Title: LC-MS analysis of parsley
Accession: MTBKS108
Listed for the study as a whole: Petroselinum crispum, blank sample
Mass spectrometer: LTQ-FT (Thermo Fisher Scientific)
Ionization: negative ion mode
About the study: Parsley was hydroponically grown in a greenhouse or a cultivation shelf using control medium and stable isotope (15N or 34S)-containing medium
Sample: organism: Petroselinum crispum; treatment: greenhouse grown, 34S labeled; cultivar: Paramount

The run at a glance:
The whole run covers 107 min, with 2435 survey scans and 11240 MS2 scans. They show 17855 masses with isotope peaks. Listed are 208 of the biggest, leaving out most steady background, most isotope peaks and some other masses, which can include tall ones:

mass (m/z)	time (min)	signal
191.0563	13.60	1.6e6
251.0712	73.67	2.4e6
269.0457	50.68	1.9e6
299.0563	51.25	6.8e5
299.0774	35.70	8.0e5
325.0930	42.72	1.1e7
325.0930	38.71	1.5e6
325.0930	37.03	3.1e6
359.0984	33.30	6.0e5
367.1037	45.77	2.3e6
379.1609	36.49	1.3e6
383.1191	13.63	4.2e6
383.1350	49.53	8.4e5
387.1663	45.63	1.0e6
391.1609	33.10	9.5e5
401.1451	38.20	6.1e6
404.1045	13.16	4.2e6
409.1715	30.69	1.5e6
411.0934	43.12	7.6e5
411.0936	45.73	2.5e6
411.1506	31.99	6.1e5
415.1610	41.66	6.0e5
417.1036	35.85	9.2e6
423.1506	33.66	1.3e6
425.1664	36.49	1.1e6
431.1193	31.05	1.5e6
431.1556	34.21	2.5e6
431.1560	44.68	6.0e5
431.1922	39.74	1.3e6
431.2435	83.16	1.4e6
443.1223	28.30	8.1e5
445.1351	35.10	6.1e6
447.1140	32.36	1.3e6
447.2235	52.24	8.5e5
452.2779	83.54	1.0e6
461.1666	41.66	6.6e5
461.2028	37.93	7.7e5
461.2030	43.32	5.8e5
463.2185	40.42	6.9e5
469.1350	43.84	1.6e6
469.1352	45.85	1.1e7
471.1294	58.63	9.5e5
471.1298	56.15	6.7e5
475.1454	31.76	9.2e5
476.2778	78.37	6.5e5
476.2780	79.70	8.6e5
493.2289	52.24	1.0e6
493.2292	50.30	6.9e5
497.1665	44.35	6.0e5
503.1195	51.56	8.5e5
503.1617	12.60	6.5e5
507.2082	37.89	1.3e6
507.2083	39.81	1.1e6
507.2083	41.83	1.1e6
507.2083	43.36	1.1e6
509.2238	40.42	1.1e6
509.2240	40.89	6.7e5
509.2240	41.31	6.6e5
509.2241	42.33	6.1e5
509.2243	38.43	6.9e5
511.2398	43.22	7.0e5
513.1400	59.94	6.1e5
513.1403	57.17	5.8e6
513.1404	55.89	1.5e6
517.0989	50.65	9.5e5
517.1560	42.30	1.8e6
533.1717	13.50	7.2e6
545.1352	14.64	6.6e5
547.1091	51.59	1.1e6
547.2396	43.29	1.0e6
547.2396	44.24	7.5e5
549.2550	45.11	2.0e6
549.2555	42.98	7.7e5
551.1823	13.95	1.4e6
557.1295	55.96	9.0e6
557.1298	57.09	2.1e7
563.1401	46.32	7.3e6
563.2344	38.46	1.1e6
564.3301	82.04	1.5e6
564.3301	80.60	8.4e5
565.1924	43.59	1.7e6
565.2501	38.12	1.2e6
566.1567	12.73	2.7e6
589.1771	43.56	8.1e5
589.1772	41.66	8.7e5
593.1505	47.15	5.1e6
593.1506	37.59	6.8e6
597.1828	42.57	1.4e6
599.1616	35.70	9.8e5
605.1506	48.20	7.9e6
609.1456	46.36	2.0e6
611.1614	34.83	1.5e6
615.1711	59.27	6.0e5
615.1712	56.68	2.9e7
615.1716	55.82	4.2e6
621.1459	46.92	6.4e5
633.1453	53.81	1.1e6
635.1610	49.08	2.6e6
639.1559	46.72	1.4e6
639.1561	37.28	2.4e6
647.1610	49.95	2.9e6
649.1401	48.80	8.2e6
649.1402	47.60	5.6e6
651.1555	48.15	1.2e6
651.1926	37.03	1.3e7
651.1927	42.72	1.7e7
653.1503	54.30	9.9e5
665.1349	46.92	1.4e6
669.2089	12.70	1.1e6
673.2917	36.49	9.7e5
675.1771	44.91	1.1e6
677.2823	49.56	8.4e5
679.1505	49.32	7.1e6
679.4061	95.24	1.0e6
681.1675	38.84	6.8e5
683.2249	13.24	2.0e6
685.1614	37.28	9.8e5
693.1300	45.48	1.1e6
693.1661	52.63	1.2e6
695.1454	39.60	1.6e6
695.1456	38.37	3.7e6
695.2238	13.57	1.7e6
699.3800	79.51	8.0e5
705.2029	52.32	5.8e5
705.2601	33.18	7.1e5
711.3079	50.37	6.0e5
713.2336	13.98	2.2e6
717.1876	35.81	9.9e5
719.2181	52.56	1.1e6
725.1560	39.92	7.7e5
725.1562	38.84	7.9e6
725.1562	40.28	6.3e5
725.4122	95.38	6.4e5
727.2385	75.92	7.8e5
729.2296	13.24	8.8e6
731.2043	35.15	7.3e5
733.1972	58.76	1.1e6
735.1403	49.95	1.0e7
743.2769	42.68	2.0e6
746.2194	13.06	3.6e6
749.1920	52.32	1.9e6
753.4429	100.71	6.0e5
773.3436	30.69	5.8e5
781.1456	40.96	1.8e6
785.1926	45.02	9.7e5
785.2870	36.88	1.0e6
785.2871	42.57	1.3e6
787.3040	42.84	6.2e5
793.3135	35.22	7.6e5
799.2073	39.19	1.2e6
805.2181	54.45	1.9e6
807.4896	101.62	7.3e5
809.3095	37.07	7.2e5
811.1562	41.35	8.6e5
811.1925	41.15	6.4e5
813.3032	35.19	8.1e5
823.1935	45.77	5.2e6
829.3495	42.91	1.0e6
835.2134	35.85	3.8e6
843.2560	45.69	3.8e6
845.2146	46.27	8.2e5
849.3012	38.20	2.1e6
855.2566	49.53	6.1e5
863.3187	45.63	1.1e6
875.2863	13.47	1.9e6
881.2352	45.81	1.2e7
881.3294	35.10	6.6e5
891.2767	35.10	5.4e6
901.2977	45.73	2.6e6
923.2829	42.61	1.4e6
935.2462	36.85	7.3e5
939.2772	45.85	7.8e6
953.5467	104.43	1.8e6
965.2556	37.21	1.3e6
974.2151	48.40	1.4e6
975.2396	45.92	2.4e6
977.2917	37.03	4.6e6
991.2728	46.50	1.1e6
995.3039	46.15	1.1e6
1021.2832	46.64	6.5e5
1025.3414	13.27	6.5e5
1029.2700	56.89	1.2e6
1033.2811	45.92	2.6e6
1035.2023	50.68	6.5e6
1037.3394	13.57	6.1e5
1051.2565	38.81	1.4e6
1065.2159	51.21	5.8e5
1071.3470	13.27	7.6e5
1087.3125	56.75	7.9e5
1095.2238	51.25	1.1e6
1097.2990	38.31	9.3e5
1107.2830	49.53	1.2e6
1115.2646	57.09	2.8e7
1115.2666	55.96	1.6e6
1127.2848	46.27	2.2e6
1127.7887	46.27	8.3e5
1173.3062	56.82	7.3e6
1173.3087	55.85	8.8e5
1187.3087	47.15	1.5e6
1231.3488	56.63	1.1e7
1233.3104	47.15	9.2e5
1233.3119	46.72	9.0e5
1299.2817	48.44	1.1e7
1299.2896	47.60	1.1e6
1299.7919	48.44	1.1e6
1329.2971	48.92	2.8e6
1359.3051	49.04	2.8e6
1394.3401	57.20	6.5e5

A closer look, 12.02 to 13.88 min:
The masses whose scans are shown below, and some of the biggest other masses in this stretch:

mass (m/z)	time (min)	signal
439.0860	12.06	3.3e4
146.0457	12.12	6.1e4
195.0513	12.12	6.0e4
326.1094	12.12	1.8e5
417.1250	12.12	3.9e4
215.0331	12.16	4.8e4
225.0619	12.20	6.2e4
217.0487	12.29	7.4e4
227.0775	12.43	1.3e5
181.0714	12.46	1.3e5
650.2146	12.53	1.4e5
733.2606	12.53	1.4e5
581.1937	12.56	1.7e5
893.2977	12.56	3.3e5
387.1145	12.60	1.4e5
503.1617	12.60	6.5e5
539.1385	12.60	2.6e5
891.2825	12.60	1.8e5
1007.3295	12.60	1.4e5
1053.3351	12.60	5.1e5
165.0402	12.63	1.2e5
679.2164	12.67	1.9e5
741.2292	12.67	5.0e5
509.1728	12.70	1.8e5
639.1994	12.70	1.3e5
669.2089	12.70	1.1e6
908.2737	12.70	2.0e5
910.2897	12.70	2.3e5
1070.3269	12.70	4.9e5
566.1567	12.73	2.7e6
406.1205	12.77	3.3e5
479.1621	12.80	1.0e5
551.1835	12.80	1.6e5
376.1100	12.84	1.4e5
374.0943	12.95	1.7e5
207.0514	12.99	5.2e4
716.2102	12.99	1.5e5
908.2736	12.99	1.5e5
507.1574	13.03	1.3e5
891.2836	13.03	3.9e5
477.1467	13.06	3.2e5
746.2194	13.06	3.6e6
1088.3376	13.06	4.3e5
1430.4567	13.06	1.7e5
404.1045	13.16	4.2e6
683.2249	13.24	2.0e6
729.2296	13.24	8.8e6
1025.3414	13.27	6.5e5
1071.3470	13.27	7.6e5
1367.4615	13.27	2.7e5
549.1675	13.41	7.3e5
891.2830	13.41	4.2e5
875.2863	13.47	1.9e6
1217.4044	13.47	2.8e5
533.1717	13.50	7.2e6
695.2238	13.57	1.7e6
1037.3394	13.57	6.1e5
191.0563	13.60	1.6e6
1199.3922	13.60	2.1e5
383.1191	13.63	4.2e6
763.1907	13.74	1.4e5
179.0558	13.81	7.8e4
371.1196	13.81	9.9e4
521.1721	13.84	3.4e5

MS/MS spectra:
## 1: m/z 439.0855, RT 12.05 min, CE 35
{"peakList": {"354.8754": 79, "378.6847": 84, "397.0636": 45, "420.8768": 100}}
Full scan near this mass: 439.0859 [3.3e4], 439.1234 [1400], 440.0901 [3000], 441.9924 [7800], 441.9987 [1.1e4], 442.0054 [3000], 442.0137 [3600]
Likely inorganic or metal-containing ion. Estimated probability 0.65.

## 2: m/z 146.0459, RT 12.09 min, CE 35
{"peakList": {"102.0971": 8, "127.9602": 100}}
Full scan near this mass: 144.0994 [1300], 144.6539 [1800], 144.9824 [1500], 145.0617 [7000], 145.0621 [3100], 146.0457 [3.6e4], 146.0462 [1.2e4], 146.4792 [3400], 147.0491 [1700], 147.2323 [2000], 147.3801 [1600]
Best ion formula, uncertain: C5H8NO4-. A better scan would help confirm this. Some main peaks are unassigned, so the spectrum may be mixed.

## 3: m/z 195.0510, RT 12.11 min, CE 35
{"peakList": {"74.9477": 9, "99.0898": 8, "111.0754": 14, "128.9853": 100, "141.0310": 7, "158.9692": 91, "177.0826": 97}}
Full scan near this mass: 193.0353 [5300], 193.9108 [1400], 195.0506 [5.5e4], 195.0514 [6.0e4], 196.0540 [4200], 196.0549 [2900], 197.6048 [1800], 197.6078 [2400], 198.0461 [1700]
Best ion formula, uncertain: C6H11O7-. A better scan would help confirm this. Some main peaks are unassigned, so the spectrum may be mixed. The spectrum may be mixed.

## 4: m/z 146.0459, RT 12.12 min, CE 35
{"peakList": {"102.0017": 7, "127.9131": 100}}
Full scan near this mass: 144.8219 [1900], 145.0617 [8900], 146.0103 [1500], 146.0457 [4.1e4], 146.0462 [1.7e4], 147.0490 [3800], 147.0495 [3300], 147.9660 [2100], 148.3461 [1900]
Best ion formula, uncertain: C5H8NO4-. A better scan would help confirm this. Some main peaks are unassigned, so the spectrum may be mixed.

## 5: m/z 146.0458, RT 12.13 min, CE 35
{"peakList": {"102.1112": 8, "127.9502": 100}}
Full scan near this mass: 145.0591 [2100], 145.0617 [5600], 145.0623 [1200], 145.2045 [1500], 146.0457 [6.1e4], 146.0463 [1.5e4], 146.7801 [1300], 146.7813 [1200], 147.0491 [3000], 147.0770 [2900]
Best ion formula, uncertain: C5H8NO4-. A better scan would help confirm this. Some main peaks are unassigned, so the spectrum may be mixed.

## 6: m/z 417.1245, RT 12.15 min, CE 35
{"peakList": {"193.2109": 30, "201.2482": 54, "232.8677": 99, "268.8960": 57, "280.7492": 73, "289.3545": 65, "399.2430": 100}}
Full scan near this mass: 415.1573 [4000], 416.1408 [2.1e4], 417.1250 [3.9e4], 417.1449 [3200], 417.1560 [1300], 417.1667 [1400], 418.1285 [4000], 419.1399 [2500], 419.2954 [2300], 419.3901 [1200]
Best ion formula, uncertain: C14H25O14-. Some main peaks are unassigned, so the spectrum may be mixed.

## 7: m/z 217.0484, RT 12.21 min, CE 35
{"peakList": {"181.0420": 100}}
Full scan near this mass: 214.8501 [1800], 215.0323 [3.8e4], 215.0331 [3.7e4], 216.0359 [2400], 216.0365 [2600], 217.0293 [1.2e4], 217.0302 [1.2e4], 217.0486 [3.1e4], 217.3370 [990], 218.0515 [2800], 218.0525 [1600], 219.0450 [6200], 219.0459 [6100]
Best ion formula, uncertain: C6H14ClO6-. This ion alone may not settle the call. Some main peaks are unassigned, so the spectrum may be mixed.

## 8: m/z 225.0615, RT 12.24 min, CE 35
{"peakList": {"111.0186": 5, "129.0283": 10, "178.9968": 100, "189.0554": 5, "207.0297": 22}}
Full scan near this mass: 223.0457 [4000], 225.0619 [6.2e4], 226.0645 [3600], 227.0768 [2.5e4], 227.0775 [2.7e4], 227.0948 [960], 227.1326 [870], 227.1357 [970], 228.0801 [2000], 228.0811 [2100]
Best ion formula, uncertain: C7H13O8-. A better scan would help confirm this. Some main peaks are unassigned, so the spectrum may be mixed.

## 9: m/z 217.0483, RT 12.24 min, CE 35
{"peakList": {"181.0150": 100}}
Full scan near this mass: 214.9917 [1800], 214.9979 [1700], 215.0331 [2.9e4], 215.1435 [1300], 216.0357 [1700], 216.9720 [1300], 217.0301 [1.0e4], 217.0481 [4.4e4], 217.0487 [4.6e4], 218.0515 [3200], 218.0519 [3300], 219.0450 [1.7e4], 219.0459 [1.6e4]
Best ion formula, uncertain: C6H14ClO6-. This ion alone may not settle the call. Some main peaks are unassigned, so the spectrum may be mixed. The spectrum may be mixed.

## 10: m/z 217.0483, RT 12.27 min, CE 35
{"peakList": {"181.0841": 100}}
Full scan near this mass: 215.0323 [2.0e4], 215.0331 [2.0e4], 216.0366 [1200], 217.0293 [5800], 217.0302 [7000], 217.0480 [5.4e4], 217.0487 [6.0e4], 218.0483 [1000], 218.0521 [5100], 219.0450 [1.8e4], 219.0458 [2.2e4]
Best ion formula, uncertain: C6H14ClO6-. This ion alone may not settle the call. Some main peaks are unassigned, so the spectrum may be mixed. The spectrum may be mixed.

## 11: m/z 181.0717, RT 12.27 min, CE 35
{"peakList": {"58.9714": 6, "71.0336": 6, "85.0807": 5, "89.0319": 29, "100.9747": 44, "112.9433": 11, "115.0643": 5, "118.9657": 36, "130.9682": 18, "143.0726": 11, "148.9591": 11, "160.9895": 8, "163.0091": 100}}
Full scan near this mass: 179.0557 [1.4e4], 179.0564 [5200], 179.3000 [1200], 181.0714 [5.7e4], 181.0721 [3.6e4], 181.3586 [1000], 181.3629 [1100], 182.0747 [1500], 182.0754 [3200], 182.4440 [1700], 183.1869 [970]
Best ion formula, uncertain: C6H13O6-. Some main peaks are unassigned, so the spectrum may be mixed.

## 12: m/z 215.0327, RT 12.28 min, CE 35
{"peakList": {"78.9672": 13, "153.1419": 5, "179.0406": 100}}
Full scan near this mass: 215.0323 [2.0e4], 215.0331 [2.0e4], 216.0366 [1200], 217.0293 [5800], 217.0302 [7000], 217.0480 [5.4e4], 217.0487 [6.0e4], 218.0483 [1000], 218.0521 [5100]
Best ion formula, uncertain: C5H12O7P-. Some main peaks are unassigned, so the spectrum may be mixed. The spectrum may be mixed.

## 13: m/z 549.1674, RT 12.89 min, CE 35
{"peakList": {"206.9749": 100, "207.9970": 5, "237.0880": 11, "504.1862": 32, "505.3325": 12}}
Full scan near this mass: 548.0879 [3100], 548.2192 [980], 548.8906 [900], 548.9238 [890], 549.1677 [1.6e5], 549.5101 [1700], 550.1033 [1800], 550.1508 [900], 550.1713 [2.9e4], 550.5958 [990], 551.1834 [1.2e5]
Best ion formula, uncertain: C19H33O18-. A better scan would help confirm this. Some main peaks are unassigned, so the spectrum may be mixed.

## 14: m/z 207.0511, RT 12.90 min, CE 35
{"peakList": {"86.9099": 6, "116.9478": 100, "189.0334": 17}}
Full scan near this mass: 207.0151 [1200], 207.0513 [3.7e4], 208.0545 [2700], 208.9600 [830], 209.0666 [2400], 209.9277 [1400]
Best ion formula, uncertain: C7H11O7-. Some main peaks are unassigned, so the spectrum may be mixed.

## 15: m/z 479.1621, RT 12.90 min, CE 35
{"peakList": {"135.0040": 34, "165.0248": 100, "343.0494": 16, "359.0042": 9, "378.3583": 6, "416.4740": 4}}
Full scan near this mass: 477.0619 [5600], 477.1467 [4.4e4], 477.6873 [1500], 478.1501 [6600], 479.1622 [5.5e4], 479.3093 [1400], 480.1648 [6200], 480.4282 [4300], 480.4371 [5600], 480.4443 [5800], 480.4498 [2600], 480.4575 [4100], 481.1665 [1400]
Formula candidates: C24H26F3N2O3S-, score 0.57; C27H25F2N2O2S-, score 0.40. Top candidate: [M-H]- of C24H27F3N2O3S.

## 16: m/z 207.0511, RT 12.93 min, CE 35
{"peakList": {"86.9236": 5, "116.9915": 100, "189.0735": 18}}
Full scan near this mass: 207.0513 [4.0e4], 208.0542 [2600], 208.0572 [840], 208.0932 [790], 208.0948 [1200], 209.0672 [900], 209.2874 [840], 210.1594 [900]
Best ion formula, uncertain: C7H11O7-. Some main peaks are unassigned, so the spectrum may be mixed.

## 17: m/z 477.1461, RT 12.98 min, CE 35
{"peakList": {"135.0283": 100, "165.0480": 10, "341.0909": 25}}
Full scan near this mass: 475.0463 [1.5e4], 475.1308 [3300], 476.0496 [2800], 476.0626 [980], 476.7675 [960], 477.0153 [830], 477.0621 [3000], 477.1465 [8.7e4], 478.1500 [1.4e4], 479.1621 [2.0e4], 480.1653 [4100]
Formula candidates: C24H24F3N2O3S-, score 0.57. Top candidate: [M-H]- of C24H25F3N2O3S.

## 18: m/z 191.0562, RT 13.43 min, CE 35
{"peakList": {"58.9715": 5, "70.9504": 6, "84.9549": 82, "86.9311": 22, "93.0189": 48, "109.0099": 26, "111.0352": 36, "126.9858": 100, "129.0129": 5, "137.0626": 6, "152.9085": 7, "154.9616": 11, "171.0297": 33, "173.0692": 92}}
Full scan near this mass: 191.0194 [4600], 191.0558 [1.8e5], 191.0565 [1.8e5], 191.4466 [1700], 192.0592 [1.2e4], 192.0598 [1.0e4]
Best ion formula, uncertain: C7H11O6-. Some main peaks are unassigned, so the spectrum may be mixed. The spectrum may be mixed.

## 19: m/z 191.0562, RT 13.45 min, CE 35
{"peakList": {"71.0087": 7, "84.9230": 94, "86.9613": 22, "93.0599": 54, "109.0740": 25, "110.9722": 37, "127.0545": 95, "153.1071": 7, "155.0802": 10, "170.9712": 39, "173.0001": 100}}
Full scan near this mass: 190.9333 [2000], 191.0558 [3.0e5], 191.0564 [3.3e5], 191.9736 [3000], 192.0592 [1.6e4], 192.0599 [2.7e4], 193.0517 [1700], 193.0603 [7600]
Best ion formula, uncertain: C7H11O6-. A better scan would help confirm this. Some main peaks are unassigned, so the spectrum may be mixed. The spectrum may be mixed.

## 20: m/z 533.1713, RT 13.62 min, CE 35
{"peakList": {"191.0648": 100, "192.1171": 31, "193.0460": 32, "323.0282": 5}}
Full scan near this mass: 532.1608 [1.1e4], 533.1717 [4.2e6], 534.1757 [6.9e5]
Formula candidates: C30H27F2N2O3S-, score 0.50.

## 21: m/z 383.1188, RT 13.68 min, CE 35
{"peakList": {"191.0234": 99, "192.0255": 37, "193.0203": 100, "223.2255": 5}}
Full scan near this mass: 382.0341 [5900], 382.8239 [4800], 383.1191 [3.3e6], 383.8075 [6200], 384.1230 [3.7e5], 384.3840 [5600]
Best ion formula, uncertain: C14H23O12-. This ion alone may not settle the call. Some main peaks are unassigned, so the spectrum may be mixed.

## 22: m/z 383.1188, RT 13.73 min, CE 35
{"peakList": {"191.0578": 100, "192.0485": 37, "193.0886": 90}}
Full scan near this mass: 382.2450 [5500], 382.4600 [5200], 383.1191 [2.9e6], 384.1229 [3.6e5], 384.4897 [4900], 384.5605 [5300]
Best ion formula, uncertain: C14H23O12-. This ion alone may not settle the call.

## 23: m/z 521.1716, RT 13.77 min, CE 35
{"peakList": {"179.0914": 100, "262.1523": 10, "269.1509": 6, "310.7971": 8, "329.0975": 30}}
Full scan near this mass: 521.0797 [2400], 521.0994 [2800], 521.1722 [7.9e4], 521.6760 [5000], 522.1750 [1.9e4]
Formula candidates: C29H27F2N2O3S-, score 0.53. Top candidate: [M-H]- of C29H28F2N2O3S.

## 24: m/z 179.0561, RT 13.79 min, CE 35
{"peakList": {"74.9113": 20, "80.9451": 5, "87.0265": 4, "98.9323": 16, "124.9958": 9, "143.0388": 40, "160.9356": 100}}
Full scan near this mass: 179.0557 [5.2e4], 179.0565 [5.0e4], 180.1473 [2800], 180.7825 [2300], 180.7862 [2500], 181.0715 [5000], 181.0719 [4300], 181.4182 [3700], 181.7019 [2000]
Best ion formula, uncertain: C6H11O6-. Some main peaks are unassigned, so the spectrum may be mixed. The spectrum may be mixed.

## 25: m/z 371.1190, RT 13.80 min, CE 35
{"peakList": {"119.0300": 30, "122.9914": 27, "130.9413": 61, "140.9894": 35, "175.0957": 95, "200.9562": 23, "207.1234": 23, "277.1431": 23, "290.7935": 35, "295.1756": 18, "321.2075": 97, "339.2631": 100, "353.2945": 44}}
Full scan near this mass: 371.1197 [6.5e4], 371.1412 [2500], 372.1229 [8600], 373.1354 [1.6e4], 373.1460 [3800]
Best ion formula, uncertain: C13H23O12-. Some main peaks are unassigned, so the spectrum may be mixed.

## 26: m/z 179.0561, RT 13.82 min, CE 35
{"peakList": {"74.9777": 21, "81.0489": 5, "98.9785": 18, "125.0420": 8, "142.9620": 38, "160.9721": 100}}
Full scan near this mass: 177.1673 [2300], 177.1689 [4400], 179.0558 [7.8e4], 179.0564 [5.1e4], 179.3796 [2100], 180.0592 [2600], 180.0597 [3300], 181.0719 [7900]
Best ion formula, uncertain: C6H11O6-. Some main peaks are unassigned, so the spectrum may be mixed.

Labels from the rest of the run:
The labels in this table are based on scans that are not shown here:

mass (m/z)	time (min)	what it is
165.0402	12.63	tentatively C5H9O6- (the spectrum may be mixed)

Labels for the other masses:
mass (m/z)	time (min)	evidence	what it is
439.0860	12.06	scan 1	probably an inorganic or metal-containing ion
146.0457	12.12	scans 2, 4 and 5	tentatively C5H8NO4- (the spectrum may be mixed)
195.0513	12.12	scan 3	tentatively C6H11O7- (the spectrum may be mixed)
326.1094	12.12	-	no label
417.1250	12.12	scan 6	tentatively C14H25O14- (the spectrum may be mixed)
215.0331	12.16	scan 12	tentatively C5H12O7P- (the spectrum may be mixed)
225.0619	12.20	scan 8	tentatively C7H13O8- (the spectrum may be mixed)
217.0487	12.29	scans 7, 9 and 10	tentatively C6H14ClO6- (the spectrum may be mixed)
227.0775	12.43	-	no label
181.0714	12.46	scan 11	tentatively C6H13O6- (the spectrum may be mixed)
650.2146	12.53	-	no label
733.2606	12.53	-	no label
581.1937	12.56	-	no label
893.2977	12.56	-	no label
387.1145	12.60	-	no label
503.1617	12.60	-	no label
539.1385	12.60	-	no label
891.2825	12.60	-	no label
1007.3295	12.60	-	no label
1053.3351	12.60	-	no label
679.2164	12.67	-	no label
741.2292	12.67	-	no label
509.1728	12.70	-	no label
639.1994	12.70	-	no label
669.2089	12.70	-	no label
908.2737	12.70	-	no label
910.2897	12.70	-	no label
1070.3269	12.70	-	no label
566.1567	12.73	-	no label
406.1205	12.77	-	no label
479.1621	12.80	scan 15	no label
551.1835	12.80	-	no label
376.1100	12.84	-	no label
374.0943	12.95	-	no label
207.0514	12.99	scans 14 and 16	tentatively C7H11O7- (the spectrum may be mixed)
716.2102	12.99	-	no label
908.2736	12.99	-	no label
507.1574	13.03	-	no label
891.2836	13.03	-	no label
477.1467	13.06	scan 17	no label
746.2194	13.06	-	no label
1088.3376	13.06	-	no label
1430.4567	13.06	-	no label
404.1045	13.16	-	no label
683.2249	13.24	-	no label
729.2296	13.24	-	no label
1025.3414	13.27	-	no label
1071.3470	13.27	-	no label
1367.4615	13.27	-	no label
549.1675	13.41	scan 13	tentatively C19H33O18- (the spectrum may be mixed)
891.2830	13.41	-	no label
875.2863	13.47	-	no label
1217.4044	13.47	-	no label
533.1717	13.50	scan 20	no label
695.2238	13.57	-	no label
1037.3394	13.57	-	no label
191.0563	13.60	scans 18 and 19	tentatively C7H11O6- (the spectrum may be mixed)
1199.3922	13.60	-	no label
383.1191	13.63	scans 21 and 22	tentatively C14H23O12- (the spectrum may be mixed)
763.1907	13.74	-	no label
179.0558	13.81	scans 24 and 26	tentatively C6H11O6- (the spectrum may be mixed)
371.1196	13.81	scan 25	tentatively C13H23O12- (the spectrum may be mixed)
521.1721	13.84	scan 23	no label